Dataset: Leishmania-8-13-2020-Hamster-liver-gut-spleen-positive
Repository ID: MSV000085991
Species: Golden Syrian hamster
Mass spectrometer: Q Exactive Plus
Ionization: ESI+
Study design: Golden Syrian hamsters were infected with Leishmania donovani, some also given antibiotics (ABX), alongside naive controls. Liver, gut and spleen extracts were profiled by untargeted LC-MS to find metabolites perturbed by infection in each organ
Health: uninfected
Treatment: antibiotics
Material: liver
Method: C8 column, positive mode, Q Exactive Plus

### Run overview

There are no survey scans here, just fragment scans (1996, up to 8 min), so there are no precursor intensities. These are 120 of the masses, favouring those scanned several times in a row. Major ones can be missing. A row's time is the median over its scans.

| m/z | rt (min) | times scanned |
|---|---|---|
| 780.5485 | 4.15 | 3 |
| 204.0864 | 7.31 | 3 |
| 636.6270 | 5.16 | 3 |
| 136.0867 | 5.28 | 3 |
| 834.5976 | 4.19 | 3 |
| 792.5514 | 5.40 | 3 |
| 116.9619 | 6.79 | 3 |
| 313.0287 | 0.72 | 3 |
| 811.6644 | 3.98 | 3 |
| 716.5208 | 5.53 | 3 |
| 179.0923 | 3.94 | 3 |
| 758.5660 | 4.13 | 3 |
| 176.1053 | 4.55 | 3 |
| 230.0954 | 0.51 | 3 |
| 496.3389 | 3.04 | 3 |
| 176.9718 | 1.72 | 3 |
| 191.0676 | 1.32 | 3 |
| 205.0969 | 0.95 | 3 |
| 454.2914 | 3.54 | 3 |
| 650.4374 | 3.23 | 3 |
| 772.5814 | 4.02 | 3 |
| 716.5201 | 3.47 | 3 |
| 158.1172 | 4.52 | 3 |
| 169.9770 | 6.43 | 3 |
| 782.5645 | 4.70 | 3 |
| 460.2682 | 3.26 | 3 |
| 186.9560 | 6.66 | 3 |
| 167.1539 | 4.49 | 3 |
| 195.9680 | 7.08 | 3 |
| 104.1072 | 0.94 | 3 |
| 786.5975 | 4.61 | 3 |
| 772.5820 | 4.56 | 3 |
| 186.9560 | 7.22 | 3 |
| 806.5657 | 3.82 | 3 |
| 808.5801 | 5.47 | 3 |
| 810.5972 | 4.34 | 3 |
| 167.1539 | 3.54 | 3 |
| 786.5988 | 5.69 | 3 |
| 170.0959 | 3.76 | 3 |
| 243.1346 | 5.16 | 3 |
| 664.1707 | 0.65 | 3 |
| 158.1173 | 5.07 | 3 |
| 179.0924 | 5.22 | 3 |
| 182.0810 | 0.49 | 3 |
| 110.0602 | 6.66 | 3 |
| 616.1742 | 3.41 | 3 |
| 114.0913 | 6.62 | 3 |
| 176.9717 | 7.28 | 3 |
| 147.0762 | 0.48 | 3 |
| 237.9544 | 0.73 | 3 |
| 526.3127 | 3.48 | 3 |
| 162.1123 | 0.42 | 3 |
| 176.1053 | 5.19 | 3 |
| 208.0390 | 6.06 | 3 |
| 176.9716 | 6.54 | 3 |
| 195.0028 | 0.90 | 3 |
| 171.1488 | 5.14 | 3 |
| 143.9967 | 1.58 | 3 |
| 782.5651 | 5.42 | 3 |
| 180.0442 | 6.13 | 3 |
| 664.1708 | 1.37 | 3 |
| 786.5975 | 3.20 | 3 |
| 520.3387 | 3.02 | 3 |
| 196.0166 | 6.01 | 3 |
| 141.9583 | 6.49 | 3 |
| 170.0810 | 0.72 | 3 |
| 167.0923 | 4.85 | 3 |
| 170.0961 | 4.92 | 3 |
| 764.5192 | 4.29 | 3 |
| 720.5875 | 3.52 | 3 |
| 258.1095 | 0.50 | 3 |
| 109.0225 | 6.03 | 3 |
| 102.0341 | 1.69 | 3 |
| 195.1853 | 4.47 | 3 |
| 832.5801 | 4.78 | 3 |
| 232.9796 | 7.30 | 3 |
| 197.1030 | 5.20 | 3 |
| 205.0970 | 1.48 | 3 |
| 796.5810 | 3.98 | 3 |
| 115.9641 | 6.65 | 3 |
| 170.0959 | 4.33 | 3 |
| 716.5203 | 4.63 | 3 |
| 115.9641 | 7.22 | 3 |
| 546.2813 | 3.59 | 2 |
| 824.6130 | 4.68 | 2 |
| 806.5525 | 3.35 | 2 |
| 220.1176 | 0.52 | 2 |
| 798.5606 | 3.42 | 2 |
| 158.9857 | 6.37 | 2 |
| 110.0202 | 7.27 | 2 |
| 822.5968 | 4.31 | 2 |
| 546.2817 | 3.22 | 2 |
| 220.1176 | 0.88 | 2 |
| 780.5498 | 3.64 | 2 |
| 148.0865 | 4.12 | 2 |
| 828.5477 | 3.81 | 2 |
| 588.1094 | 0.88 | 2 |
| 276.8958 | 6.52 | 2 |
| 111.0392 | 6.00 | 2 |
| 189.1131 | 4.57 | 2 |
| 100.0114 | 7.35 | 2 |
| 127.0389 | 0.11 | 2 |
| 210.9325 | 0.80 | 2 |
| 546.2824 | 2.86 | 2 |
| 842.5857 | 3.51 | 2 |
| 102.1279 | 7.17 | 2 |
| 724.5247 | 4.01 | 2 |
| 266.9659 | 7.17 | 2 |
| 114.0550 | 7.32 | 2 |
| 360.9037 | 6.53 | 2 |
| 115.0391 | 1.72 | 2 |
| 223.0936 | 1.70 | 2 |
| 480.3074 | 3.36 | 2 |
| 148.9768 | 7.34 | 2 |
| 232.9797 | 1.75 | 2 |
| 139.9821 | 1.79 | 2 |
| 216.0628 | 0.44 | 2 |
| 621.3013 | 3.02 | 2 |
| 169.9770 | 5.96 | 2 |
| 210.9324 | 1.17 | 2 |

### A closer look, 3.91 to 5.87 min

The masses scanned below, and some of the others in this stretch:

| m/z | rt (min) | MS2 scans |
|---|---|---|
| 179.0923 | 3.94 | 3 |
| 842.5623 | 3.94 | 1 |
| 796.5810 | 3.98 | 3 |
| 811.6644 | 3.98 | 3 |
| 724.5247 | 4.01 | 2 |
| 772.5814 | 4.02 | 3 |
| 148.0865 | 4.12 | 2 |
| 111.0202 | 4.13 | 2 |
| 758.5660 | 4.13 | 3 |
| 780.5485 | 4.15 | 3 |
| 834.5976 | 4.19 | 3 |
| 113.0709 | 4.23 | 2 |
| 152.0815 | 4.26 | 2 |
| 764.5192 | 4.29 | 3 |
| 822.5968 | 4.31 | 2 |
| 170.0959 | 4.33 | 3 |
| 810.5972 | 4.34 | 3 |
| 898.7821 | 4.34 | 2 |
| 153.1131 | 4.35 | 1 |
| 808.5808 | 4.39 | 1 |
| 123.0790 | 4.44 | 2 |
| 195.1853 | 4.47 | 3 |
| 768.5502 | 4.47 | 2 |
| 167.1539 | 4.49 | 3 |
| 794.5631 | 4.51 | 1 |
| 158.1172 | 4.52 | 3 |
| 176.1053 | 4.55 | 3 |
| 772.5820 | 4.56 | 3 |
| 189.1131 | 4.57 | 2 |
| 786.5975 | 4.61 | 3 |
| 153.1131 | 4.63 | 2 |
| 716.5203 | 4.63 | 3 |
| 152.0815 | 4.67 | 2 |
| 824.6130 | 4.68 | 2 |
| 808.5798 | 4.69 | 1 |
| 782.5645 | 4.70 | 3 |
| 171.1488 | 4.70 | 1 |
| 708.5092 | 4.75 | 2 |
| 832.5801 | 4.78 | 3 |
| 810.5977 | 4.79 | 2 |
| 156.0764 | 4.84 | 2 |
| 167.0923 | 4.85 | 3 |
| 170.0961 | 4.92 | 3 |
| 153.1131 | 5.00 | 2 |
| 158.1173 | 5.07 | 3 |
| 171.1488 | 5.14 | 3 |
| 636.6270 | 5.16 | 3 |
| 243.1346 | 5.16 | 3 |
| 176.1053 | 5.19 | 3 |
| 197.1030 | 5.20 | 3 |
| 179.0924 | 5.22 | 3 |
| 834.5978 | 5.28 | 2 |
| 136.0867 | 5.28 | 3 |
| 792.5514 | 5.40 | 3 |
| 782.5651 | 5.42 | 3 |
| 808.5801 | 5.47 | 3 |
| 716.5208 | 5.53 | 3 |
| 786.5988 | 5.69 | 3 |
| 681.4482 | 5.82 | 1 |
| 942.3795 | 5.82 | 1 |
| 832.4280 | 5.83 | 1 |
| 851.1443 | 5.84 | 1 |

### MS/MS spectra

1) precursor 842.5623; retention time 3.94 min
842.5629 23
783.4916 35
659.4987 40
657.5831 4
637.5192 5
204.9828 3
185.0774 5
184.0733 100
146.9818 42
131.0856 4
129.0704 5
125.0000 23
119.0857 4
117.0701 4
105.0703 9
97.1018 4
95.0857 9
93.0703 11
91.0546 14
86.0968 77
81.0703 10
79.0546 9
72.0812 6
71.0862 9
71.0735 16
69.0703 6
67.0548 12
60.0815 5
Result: Best ion formula, uncertain: C47H82NNaO8P+. Likely class: Glycerophospholipids.

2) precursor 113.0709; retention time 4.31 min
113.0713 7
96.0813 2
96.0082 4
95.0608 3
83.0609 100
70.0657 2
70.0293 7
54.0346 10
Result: Peaks explained: 83.0609 C4H7N2+, 70.0293 C3H4NO+, 54.0346 C3H4N+. Likely formula C5H8N2O ([M+H]+, ion C5H9N2O+).

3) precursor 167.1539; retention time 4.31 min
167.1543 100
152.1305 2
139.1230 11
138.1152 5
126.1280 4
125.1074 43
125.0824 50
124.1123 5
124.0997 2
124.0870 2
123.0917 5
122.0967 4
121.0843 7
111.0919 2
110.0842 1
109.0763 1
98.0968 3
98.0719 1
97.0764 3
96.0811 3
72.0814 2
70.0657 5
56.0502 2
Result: The ion is C10H19N2+.

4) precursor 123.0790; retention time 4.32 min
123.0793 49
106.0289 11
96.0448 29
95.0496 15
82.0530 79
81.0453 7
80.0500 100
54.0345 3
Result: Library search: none. No confident formula. Fragments with one fitting formula: 95.0496 C6H7O+, 81.0453 C4H5N2+, 80.0500 C5H6N+.

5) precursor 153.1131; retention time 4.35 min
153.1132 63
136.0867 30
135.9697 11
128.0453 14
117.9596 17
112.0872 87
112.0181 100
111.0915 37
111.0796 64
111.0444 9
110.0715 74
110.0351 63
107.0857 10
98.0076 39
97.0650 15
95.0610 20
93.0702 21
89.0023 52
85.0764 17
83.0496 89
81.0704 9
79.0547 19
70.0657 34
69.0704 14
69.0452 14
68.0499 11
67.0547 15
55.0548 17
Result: Fragments: 136.0867 C7H10N3+, 112.0872 C5H10N3+, 111.0915 C6H11N2+, 110.0715 C5H8N3+, 95.0610 C5H7N2+, 70.0657 C4H8N+. The ion is C7H13N4+.

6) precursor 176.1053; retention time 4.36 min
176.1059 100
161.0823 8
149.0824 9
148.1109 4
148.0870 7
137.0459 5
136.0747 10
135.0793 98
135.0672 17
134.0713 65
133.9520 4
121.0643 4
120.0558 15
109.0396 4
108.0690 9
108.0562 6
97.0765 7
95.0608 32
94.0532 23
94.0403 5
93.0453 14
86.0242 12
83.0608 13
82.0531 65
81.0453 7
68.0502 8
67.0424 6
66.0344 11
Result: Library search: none. No confident formula. Fragments with one fitting formula: 134.0713 C7H8N3+, 120.0558 C6H6N3+, 86.0242 C3H4NO2+, 83.0608 C4H7N2+, 66.0344 C4H4N+.

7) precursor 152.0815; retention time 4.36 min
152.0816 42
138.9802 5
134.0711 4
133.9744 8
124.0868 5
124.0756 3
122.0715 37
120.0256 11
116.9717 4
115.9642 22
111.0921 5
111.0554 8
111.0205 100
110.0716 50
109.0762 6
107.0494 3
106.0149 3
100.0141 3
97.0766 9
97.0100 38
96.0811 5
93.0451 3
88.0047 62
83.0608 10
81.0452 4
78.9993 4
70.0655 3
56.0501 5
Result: Best ion formula, uncertain: C7H10N3O+. The call may need more than this one scan.

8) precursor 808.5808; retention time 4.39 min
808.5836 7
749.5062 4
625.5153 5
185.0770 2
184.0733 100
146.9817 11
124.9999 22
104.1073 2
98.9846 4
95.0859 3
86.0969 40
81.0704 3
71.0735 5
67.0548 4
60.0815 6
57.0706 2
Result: Best ion formula, uncertain: C44H84NNaO8P+.

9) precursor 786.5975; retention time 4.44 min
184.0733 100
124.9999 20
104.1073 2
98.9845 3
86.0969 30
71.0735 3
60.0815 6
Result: Assigned product ions: 184.0733 C5H15NO4P+, 124.9999 C2H6O4P+, 86.0969 C5H12N+. PC 36:2, C44H84NO8P, [M+H]+; phosphatidylcholine by its class-specific fragments.

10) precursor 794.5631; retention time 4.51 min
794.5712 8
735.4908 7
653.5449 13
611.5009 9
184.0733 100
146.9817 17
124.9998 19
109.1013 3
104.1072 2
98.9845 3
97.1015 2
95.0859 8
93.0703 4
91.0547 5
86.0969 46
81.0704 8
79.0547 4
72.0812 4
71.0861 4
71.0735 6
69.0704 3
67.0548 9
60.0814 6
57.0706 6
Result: Best ion formula, uncertain: C43H82NNaO8P+. Likely class: Glycerophospholipids. Another ion of the same compound would help confirm this.

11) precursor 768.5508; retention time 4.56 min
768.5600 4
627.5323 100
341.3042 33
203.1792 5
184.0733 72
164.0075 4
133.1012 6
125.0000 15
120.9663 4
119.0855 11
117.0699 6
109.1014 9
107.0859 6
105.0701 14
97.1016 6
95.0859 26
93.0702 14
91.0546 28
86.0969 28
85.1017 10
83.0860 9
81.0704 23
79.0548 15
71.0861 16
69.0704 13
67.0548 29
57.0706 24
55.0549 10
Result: Fragment formulas: 184.0733 C5H15NO4P+, 67.0548 C5H7+. The ion is C43H79NO8P+. Likely class: Glycerophospholipids.

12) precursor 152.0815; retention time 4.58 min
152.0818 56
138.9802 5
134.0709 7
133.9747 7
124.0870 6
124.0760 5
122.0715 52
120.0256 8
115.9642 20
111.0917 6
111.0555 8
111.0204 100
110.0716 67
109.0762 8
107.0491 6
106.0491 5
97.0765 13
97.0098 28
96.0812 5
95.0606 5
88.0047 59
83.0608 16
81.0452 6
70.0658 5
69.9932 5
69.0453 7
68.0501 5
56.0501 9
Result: The ion is C7H10N3O+. A better scan would help confirm this.

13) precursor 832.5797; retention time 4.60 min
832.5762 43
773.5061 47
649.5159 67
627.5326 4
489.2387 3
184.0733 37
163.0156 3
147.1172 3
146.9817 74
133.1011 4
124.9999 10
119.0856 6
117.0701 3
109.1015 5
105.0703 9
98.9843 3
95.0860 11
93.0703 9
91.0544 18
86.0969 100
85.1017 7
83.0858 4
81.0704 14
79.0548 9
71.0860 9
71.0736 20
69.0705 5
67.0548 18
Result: Likely formula C46H84NO8P ([M+Na]+, ion C46H84NNaO8P+). Likely class: Glycerophospholipids.

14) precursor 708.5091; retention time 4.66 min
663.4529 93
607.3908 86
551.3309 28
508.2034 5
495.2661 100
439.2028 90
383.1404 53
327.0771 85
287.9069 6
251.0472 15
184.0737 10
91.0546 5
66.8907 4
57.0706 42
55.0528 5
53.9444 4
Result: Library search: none. No confident formula. Losses from the precursor: C2H7N to 663.4529. Fragments with one fitting formula: 91.0546 C7H7+, 57.0706 C4H9+.

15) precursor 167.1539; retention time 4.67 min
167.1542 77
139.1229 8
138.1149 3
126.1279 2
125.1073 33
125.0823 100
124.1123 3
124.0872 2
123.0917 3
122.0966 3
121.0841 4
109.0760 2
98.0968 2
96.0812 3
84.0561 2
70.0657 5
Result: Best ion formula, uncertain: C10H19N2+.

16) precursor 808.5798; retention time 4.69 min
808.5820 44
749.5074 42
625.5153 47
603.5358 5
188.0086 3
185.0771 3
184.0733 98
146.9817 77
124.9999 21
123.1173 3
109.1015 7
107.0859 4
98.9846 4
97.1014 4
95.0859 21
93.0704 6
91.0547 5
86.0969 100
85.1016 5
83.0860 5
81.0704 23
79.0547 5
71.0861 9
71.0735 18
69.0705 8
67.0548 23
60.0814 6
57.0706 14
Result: This mass peaks at the same time as that of scan 9, and the two masses fit one molecule, C44H84NO8P, as [M+H]+ there and [M+Na]+ here. So this ion is probably C44H84NNaO8P+.

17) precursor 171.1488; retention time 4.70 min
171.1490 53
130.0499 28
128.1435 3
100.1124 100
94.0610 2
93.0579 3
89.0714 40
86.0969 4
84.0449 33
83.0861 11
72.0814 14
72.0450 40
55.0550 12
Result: Assigned product ions: 100.1124 C6H14N+, 89.0714 C3H9N2O+, 72.0450 C3H6NO+. Likely formula C9H18N2O ([M+H]+, ion C9H19N2O+).

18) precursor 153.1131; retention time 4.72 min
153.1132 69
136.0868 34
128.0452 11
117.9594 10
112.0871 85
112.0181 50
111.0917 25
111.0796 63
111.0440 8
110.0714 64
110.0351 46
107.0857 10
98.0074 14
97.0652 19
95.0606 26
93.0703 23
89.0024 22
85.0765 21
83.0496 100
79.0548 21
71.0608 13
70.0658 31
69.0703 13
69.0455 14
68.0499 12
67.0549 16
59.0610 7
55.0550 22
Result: Assigned ions: 136.0868 C7H10N3+, 112.0871 C5H10N3+, 110.0714 C5H8N3+. The ion is C7H13N4+.

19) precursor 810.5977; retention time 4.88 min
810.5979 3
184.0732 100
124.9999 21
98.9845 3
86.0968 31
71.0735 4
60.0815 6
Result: This mass peaks at the same time as that of scan 13, and together they fit one molecule, C46H84NO8P, as [M+Na]+ there and [M+H]+ here. Peaks explained: 184.0732 C5H15NO4P+, 124.9999 C2H6O4P+, 86.0968 C5H12N+, 60.0815 C3H10N+. Lipid: PC 38:4 (C46H84NO8P, [M+H]+). Sum composition; the individual chains are not resolved.

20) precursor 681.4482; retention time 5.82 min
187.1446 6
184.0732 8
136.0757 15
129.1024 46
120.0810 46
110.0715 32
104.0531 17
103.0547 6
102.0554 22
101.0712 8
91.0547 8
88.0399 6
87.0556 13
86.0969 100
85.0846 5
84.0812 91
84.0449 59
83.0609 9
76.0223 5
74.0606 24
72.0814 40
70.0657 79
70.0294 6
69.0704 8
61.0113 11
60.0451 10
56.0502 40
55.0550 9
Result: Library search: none. No confident formula. Fragments with one fitting formula: 120.0810 C8H10N+, 86.0969 C5H12N+, 84.0812 C5H10N+, 84.0449 C4H6NO+, 70.0657 C4H8N+.

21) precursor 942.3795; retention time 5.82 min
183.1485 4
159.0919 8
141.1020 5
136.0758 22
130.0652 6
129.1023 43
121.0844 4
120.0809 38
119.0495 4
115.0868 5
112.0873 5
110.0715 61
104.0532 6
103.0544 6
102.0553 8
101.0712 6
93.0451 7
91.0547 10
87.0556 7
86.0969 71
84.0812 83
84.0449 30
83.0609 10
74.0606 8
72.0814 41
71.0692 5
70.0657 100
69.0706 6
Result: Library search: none. No confident formula. Fragments with one fitting formula: 110.0715 C5H8N3+, 86.0969 C5H12N+, 84.0812 C5H10N+, 72.0814 C4H10N+, 70.0657 C4H8N+.

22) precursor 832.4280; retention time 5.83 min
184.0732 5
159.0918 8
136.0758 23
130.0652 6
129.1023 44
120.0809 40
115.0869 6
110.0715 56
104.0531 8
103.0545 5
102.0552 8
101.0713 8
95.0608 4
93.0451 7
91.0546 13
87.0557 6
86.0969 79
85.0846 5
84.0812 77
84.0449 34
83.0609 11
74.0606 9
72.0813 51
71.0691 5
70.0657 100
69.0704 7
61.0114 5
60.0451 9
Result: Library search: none. No confident formula. Fragments with one fitting formula: 110.0715 C5H8N3+, 86.0969 C5H12N+, 84.0812 C5H10N+, 72.0813 C4H10N+, 70.0657 C4H8N+.

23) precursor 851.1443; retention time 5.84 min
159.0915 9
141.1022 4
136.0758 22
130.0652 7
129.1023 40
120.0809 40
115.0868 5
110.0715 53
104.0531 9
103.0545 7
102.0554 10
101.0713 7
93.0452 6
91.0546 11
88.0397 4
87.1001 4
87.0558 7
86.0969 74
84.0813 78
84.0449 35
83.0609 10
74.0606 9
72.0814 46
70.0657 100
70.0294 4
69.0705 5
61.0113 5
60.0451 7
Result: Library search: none. No confident formula. Fragments with one fitting formula: 110.0715 C5H8N3+, 86.0969 C5H12N+, 84.0813 C5H10N+, 72.0814 C4H10N+, 70.0657 C4H8N+.

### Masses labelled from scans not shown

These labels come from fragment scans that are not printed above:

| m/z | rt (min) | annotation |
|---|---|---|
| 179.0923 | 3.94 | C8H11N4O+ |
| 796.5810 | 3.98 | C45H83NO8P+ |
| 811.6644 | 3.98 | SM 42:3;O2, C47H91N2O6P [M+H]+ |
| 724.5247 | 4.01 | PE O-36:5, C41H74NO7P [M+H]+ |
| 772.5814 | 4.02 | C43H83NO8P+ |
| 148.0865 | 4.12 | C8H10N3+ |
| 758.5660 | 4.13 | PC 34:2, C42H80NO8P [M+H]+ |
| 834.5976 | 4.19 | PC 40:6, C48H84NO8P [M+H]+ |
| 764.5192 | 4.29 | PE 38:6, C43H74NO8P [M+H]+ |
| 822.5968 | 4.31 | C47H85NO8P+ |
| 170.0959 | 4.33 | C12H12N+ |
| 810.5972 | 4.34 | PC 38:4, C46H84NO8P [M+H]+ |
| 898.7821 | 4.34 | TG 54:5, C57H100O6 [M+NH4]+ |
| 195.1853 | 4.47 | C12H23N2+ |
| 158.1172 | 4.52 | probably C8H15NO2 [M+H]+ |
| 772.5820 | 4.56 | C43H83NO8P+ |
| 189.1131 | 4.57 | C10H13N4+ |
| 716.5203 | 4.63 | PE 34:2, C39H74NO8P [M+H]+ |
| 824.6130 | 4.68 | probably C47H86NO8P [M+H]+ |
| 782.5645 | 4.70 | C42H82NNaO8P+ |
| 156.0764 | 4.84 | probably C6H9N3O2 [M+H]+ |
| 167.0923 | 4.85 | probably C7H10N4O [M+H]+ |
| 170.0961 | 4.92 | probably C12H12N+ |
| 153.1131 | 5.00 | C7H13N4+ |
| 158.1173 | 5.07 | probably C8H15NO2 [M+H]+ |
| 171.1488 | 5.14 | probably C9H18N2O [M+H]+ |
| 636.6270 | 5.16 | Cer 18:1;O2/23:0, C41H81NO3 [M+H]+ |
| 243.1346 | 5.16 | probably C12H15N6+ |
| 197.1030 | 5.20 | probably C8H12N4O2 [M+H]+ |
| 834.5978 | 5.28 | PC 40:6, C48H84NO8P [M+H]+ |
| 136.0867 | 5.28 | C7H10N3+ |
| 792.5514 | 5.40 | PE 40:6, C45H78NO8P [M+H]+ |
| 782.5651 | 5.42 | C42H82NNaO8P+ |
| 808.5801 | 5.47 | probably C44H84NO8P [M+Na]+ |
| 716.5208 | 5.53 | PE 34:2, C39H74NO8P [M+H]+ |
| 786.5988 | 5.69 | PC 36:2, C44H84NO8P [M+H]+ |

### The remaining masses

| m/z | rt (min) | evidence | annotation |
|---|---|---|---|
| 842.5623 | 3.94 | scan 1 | tentatively C47H82NNaO8P+ |
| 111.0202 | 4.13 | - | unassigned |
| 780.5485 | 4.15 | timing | probably [M+Na]+ of the molecule that gives 758.5660 (PC 34:2) |
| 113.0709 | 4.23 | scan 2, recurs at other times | probably C5H8N2O [M+H]+ (perhaps background, or a peak's tail) |
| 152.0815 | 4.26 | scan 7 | tentatively C7H10N3O+ |
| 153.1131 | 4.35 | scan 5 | C7H13N4+ |
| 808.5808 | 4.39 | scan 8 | tentatively C44H84NNaO8P+ |
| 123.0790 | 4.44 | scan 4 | unassigned |
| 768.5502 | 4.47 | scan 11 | C43H79NO8P+ |
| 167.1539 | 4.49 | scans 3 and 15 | C10H19N2+ |
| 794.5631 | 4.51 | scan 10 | tentatively C43H82NNaO8P+ |
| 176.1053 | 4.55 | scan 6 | unassigned |
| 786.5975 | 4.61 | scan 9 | PC 36:2, C44H84NO8P [M+H]+ |
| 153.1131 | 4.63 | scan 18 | C7H13N4+ |
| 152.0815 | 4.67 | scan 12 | probably C7H10N3O+ |
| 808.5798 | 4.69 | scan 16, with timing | probably [M+Na]+ of the molecule that gives 786.5975 (PC 36:2) |
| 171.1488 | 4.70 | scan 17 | probably C9H18N2O [M+H]+ |
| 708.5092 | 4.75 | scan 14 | unassigned |
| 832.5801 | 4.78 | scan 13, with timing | probably [M+Na]+ of the molecule that gives 810.5977 (PC 38:4) |
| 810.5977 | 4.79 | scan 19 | PC 38:4, C46H84NO8P [M+H]+ |
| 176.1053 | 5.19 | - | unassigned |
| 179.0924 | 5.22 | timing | probably [M+H-H2O]+ of the molecule that gives 197.1030 (C8H12N4O2) |
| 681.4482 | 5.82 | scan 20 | unassigned |
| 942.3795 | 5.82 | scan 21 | unassigned |
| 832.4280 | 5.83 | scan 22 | unassigned |
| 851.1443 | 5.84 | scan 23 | unassigned |

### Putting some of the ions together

- At 4.13 min, 2 masses probably come from one molecule, PC 34:2 (C42H80NO8P): 758.5660 [M+H]+ and 780.5485 [M+Na]+.
- At 4.61 min, 2 masses probably come from one molecule, PC 36:2 (C44H84NO8P): 786.5975 [M+H]+ and 808.5798 [M+Na]+.
- At 4.79 min, 2 masses probably come from one molecule, PC 38:4 (C46H84NO8P): 810.5977 [M+H]+ and 832.5801 [M+Na]+.
- At 5.20 min, 2 masses probably come from one molecule, C8H12N4O2: 197.1030 [M+H]+ and 179.0924 [M+H-H2O]+.